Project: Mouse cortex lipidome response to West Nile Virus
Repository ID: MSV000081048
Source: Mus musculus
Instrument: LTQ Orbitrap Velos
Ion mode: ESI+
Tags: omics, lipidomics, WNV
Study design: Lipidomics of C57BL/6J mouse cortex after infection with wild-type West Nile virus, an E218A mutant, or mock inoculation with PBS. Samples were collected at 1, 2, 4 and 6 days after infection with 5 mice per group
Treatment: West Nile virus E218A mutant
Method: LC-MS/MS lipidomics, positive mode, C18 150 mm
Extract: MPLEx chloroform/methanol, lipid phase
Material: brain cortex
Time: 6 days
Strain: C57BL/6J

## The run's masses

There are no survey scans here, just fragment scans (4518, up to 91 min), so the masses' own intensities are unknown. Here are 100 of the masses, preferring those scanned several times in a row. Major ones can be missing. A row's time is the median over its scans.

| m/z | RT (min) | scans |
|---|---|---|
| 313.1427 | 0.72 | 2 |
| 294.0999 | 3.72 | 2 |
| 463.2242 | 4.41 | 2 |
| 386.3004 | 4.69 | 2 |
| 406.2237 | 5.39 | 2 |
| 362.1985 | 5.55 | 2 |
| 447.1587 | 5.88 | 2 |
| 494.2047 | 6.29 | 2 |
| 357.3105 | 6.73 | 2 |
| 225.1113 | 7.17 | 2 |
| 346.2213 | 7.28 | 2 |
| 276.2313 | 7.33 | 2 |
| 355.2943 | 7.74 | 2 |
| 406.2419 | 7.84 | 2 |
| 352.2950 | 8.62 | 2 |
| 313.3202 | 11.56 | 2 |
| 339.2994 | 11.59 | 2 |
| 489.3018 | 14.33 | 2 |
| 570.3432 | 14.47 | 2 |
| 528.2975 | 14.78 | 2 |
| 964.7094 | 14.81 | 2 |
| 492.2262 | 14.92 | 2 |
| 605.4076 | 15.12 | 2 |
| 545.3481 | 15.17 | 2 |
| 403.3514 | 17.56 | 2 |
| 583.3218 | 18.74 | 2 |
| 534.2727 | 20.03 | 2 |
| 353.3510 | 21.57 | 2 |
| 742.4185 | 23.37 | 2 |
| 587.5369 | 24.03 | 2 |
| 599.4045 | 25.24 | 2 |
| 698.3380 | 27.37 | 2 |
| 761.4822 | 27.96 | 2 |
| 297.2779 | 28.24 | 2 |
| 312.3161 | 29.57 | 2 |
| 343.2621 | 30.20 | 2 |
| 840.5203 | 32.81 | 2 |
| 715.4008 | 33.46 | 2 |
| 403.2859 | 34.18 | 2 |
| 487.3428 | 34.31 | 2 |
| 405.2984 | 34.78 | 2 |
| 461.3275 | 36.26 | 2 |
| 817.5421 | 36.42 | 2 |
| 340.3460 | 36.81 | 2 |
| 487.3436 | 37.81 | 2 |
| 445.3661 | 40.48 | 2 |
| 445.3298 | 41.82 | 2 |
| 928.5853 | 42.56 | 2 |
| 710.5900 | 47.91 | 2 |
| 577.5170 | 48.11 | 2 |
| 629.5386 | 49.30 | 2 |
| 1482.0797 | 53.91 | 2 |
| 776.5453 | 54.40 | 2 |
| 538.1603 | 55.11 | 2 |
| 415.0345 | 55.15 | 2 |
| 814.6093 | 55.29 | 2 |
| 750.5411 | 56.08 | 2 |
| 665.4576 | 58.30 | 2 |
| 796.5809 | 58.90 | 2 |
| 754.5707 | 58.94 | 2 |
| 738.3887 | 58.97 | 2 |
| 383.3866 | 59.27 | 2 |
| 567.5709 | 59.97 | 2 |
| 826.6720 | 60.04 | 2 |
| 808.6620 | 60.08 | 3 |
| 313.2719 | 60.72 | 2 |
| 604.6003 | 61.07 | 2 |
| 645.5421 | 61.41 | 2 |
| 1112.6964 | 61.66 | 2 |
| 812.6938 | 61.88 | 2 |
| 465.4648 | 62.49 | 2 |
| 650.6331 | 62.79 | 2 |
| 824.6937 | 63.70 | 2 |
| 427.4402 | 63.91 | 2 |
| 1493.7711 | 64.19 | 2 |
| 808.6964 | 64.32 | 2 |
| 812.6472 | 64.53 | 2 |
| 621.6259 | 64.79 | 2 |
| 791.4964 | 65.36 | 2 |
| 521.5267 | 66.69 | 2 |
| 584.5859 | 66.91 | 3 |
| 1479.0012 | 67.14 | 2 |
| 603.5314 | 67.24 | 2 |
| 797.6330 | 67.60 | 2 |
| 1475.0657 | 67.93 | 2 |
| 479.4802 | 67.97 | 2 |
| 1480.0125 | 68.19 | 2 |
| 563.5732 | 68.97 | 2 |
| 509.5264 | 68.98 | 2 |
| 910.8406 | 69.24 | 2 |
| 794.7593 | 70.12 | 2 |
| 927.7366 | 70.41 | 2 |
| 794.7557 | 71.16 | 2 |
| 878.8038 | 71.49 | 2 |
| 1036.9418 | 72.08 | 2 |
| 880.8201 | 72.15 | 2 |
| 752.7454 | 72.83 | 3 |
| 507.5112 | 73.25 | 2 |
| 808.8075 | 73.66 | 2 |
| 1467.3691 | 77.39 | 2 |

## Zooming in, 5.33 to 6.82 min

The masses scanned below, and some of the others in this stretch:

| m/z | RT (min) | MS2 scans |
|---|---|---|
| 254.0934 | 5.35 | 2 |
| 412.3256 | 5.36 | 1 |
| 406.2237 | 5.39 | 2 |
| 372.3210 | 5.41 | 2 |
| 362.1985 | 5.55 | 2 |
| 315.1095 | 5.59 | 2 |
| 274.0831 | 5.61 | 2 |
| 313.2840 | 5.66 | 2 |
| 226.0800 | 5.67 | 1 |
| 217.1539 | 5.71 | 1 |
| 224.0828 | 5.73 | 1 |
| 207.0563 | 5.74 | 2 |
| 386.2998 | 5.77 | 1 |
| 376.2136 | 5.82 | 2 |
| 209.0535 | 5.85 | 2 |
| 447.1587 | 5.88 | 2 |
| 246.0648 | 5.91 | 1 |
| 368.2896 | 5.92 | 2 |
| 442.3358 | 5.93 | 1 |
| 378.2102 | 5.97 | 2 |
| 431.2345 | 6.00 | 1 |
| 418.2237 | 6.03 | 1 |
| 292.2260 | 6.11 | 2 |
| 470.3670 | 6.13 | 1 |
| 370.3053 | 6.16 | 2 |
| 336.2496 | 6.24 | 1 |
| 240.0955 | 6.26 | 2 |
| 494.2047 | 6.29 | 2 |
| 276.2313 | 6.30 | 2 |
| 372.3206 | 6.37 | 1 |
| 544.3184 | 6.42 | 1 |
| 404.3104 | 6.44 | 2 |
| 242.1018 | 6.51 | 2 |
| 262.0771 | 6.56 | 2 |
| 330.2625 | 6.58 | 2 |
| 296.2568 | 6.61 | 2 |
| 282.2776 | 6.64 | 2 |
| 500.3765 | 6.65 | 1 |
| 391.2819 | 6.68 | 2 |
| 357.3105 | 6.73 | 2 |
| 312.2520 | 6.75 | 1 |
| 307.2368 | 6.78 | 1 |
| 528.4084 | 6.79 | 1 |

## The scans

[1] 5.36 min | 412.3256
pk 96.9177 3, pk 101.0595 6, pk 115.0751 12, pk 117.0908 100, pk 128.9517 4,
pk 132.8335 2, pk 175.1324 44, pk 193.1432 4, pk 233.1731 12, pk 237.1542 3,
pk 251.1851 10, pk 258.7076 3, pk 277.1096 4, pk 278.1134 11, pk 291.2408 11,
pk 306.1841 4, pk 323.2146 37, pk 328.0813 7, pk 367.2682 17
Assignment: Best ion formula, uncertain: C20H46NO7+.
Possible structures for C20H42O7 [M+NH4]+ (probability): CCOCC(C)OCC(C)OCC(C)OCC(C)OCC(C)OCC(C)O 0.32 | CCOC(C)COC(C)COC(C)COC(C)COC(C)COC(C)CO 0.15 | not listed 0.53
Annotated peaks: m/z 101.0595 C5H9O2+ | m/z 115.0751 C6H11O2+ | m/z 117.0908 C6H13O2+ | m/z 175.1324 C9H19O3+ | m/z 251.1851 C12H27O5+ | m/z 367.2682 C18H39O7+ (C2H7N lost)

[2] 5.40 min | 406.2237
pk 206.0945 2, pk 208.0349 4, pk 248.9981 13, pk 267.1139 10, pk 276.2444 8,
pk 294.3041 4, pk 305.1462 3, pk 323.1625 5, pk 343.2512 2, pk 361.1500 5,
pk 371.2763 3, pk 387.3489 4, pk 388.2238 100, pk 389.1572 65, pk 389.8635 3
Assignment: The ion is C22H33ClN3O2+. A better scan would help confirm this. Some main peaks are unassigned, so the spectrum may be mixed.

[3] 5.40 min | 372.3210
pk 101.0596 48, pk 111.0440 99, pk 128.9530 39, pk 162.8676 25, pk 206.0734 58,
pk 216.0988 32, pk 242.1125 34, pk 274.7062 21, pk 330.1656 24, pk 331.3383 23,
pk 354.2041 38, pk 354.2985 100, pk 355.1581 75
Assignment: Fragments with one fitting formula: 111.0440 C6H7O2+, 101.0596 C5H9O2+.

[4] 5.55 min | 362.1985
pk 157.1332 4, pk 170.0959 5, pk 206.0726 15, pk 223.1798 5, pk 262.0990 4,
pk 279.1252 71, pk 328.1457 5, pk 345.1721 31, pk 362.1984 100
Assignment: Tentative formulas, best first: C20H29ClN3O+ 0.38. Losses from the precursor: NH3 to 345.1721. Fragments with one fitting formula: 170.0959 C12H12N+, 157.1332 C8H17N2O+.

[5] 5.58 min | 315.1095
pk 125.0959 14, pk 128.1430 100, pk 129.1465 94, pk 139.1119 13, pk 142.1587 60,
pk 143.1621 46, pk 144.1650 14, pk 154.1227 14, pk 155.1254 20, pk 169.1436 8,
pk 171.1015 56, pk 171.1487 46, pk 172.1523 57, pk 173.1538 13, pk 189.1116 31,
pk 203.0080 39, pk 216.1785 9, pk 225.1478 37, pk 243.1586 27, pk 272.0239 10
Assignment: Fragments with one fitting formula: 171.1015 C9H15O3+, 154.1227 C9H16NO+, 139.1119 C9H15O+, 128.1430 C8H18N+, 125.0959 C8H13O+.

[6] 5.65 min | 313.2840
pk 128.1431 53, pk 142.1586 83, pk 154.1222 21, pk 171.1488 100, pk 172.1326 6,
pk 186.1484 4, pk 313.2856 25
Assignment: Best ion formula, uncertain: C18H37N2O2+.
Annotated peaks: m/z 128.1431 C8H18N+ | m/z 142.1586 C9H20N+ | m/z 154.1222 C9H16NO+ | m/z 171.1488 C9H19N2O+ | m/z 172.1326 C9H18NO2+ | m/z 313.2856 C18H37N2O2+ precursor

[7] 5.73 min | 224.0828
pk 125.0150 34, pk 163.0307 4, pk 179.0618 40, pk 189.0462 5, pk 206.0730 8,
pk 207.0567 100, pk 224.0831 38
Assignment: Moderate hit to Norketamine, NC1(c2ccccc2Cl)CCCCC1=O; C12H14ClNO as [M+H]+. The formula is firmer than the structure. Compound class: Benzene and substituted derivatives.
Annotated peaks: m/z 125.0150 C7H6Cl+ (C5H9NO lost) | m/z 163.0307 C10H8Cl+ (C2H7NO lost) | m/z 179.0618 C11H12Cl+ (CH3NO lost) | m/z 189.0462 C12H10Cl+ (H2O + NH3 lost) | m/z 206.0730 C12H13ClN+ (H2O lost) | m/z 207.0567 C12H12ClO+ (NH3 lost) | m/z 224.0831 C12H15ClNO+ precursor

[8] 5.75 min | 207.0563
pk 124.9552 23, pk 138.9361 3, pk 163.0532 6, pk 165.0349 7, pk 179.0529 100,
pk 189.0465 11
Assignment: Elutes with scan 7, and the two masses fit one molecule, C12H14ClNO, as [M+H]+ there and [M+H-NH3]+ here. The ion is then C12H12ClO+.

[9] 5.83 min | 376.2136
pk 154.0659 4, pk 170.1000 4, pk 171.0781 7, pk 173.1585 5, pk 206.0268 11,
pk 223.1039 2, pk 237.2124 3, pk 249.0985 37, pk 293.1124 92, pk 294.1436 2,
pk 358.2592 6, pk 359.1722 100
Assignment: Best ion formula, uncertain: C21H31ClN3O+. A better scan would help confirm this. Some main peaks are unassigned, so the spectrum may be mixed.

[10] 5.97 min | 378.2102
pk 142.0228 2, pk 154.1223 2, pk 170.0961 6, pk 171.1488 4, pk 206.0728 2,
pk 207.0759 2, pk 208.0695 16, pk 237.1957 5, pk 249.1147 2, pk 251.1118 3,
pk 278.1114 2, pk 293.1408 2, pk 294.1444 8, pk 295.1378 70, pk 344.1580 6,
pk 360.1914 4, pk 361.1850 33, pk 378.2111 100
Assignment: Tentative formulas, best first: C16H29N5NaO4+ 0.26. Losses from the precursor: NH3 to 361.1850. Fragments with one fitting formula: 171.1488 C9H19N2O+, 170.0961 C12H12N+.

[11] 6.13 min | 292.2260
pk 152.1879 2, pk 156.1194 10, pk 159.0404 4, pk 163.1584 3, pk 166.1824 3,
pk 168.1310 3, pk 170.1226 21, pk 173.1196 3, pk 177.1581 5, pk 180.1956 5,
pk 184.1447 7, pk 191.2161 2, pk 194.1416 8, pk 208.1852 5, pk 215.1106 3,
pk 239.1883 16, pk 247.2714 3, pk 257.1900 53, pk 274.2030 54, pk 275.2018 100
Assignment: The ion is C18H30NO2+.

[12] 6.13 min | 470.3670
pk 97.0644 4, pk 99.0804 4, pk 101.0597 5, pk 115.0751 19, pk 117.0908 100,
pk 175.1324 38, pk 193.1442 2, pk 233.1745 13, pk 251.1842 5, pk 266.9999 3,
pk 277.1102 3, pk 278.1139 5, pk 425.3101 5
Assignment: Fragments with one fitting formula: 117.0908 C6H13O2+, 115.0751 C6H11O2+.

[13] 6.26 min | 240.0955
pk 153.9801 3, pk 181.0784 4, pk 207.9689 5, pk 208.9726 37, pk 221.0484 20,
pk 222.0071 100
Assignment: Best ion formula, uncertain: C13H17ClNO+. The selected precursor is its M+2 isotope peak.

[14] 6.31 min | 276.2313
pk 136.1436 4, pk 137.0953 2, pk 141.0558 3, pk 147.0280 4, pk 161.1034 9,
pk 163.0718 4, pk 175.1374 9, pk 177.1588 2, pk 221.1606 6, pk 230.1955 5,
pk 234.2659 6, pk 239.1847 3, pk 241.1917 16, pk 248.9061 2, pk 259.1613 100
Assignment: The ion is C18H30NO+. A better scan would help confirm this. Some main peaks are unassigned, so the spectrum may be mixed.

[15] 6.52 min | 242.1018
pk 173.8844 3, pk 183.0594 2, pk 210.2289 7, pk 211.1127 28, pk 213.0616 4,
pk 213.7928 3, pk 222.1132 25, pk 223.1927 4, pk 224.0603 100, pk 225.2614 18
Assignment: Best ion formula, uncertain: C11H16NO5+. A better scan would help confirm this. Some main peaks are unassigned, so the spectrum may be mixed.

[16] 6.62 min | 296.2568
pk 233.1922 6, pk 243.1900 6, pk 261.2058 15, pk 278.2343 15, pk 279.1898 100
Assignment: Best ion formula, uncertain: C18H34NO2+. Some main peaks are unassigned, so the spectrum may be mixed.

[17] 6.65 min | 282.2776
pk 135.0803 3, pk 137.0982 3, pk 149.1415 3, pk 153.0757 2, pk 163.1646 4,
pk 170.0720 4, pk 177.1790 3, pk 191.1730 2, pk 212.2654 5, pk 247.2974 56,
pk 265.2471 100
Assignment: Best ion formula, uncertain: C18H36NO+.

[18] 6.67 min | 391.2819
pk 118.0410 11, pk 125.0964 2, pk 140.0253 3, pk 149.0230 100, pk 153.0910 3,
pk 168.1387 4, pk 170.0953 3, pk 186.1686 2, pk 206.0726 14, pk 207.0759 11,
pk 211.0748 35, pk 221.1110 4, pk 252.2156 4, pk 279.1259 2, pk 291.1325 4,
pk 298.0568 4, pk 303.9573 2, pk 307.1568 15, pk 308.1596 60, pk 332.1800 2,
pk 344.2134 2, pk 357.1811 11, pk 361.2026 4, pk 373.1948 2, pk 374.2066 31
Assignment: Best ion formula, uncertain: C24H39O4+.

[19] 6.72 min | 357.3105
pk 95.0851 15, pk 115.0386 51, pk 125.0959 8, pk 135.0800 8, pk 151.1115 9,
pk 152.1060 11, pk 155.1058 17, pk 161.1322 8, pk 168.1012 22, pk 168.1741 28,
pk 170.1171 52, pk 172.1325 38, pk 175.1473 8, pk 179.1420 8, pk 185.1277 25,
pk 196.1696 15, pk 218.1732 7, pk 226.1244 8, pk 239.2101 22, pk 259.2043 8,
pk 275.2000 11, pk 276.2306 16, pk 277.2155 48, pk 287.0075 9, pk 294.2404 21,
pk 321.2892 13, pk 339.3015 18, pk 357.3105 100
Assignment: Best ion formula, uncertain: C20H41N2O3+.
Annotated peaks: m/z 95.0851 C7H11+ | m/z 115.0386 C5H7O3+ | m/z 125.0959 C8H13O+ | m/z 135.0800 C9H11O+ | m/z 151.1115 C10H15O+ | m/z 152.1060 C9H14NO+ | m/z 155.1058 C9H15O2+ | m/z 161.1322 C12H17+ | m/z 168.1012 C9H14NO2+ | m/z 168.1741 C11H22N+ | m/z 170.1171 C9H16NO2+ | m/z 172.1325 C9H18NO2+ | m/z 175.1473 C13H19+ | m/z 179.1420 C12H19O+ | m/z 185.1277 C9H17N2O2+ | m/z 196.1696 C12H22NO+ | m/z 276.2306 C18H30NO+ | m/z 321.2892 C20H37N2O+ (2 H2O lost) | m/z 339.3015 C20H39N2O2+ (H2O lost) | m/z 357.3105 C20H41N2O3+ precursor

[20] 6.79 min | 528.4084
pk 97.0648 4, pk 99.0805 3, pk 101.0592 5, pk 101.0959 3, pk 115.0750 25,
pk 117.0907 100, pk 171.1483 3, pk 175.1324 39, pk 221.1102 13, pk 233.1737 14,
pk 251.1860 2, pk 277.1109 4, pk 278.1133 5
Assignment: Ion C26H58NO9+, likely [M+NH4]+ of C26H54O9; structure open. Class: Organooxygen compounds.
Possible structures for C26H54O9 [M+NH4]+ (probability): CCOCC(C)OCC(C)OCC(C)OCC(C)OCC(C)OCC(C)OCC(C)OCC(C)O 0.24 | CCOC(C)COC(C)COC(C)COC(C)COC(C)COC(C)COC(C)COC(C)CO 0.15 | not listed 0.61
Annotated peaks: m/z 101.0592 C5H9O2+ | m/z 115.0750 C6H11O2+ | m/z 117.0907 C6H13O2+ | m/z 175.1324 C9H19O3+ | m/z 233.1737 C12H25O4+

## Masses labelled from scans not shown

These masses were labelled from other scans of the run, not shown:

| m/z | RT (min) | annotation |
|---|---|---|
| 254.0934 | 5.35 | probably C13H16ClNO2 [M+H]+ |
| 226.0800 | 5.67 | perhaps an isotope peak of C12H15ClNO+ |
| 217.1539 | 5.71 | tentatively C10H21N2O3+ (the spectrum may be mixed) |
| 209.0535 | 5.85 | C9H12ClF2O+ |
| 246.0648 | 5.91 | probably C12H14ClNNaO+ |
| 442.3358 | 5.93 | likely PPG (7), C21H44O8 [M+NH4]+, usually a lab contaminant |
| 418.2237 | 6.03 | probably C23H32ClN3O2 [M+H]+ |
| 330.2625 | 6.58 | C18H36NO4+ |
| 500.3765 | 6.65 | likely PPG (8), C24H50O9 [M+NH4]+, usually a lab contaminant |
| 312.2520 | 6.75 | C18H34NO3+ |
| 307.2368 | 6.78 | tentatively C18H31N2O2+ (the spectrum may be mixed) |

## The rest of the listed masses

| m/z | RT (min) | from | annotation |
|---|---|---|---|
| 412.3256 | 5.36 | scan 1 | tentatively C20H46NO7+ |
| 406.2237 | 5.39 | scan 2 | probably C22H33ClN3O2+ (the spectrum may be mixed) |
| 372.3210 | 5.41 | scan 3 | unassigned |
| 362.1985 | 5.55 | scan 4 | unassigned |
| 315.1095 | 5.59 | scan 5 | unassigned |
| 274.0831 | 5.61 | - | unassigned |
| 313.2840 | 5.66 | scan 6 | tentatively C18H37N2O2+ |
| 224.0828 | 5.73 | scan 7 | tentatively Norketamine or an isomer, C12H14ClNO [M+H]+ |
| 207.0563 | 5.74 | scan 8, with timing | probably [M+H-NH3]+ of the molecule that gives 224.0828 (tentatively Norketamine or an isomer) |
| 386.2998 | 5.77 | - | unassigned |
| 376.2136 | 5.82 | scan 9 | tentatively C21H31ClN3O+ (the spectrum may be mixed) |
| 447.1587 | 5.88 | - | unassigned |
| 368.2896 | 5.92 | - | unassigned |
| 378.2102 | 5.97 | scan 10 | unassigned |
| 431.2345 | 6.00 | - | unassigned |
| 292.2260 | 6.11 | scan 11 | probably C18H30NO2+ |
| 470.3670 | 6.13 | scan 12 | unassigned |
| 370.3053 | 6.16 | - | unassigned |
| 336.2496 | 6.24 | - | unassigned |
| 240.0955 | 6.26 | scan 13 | perhaps an isotope peak of C13H17ClNO+ |
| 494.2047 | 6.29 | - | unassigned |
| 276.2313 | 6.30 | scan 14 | probably C18H30NO+ (the spectrum may be mixed) |
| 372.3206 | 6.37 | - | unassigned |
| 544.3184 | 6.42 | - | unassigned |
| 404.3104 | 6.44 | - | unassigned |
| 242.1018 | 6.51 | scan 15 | tentatively C11H16NO5+ (the spectrum may be mixed) |
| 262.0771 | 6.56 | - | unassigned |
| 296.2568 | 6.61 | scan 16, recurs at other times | tentatively C18H34NO2+ (the spectrum may be mixed) (perhaps background, or a peak's tail) |
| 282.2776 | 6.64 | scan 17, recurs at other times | tentatively C18H36NO+ (perhaps background, or a peak's tail) |
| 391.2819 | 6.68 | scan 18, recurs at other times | tentatively C24H39O4+ (perhaps background, or a peak's tail) |
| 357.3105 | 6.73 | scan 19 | tentatively C20H41N2O3+ |
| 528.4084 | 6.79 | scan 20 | probably C26H54O9 [M+NH4]+ |

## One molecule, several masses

- At 5.73 min, 2 masses probably come from one molecule, tentatively Norketamine or an isomer (C12H14ClNO): 224.0828 [M+H]+ and 207.0563 [M+H-NH3]+.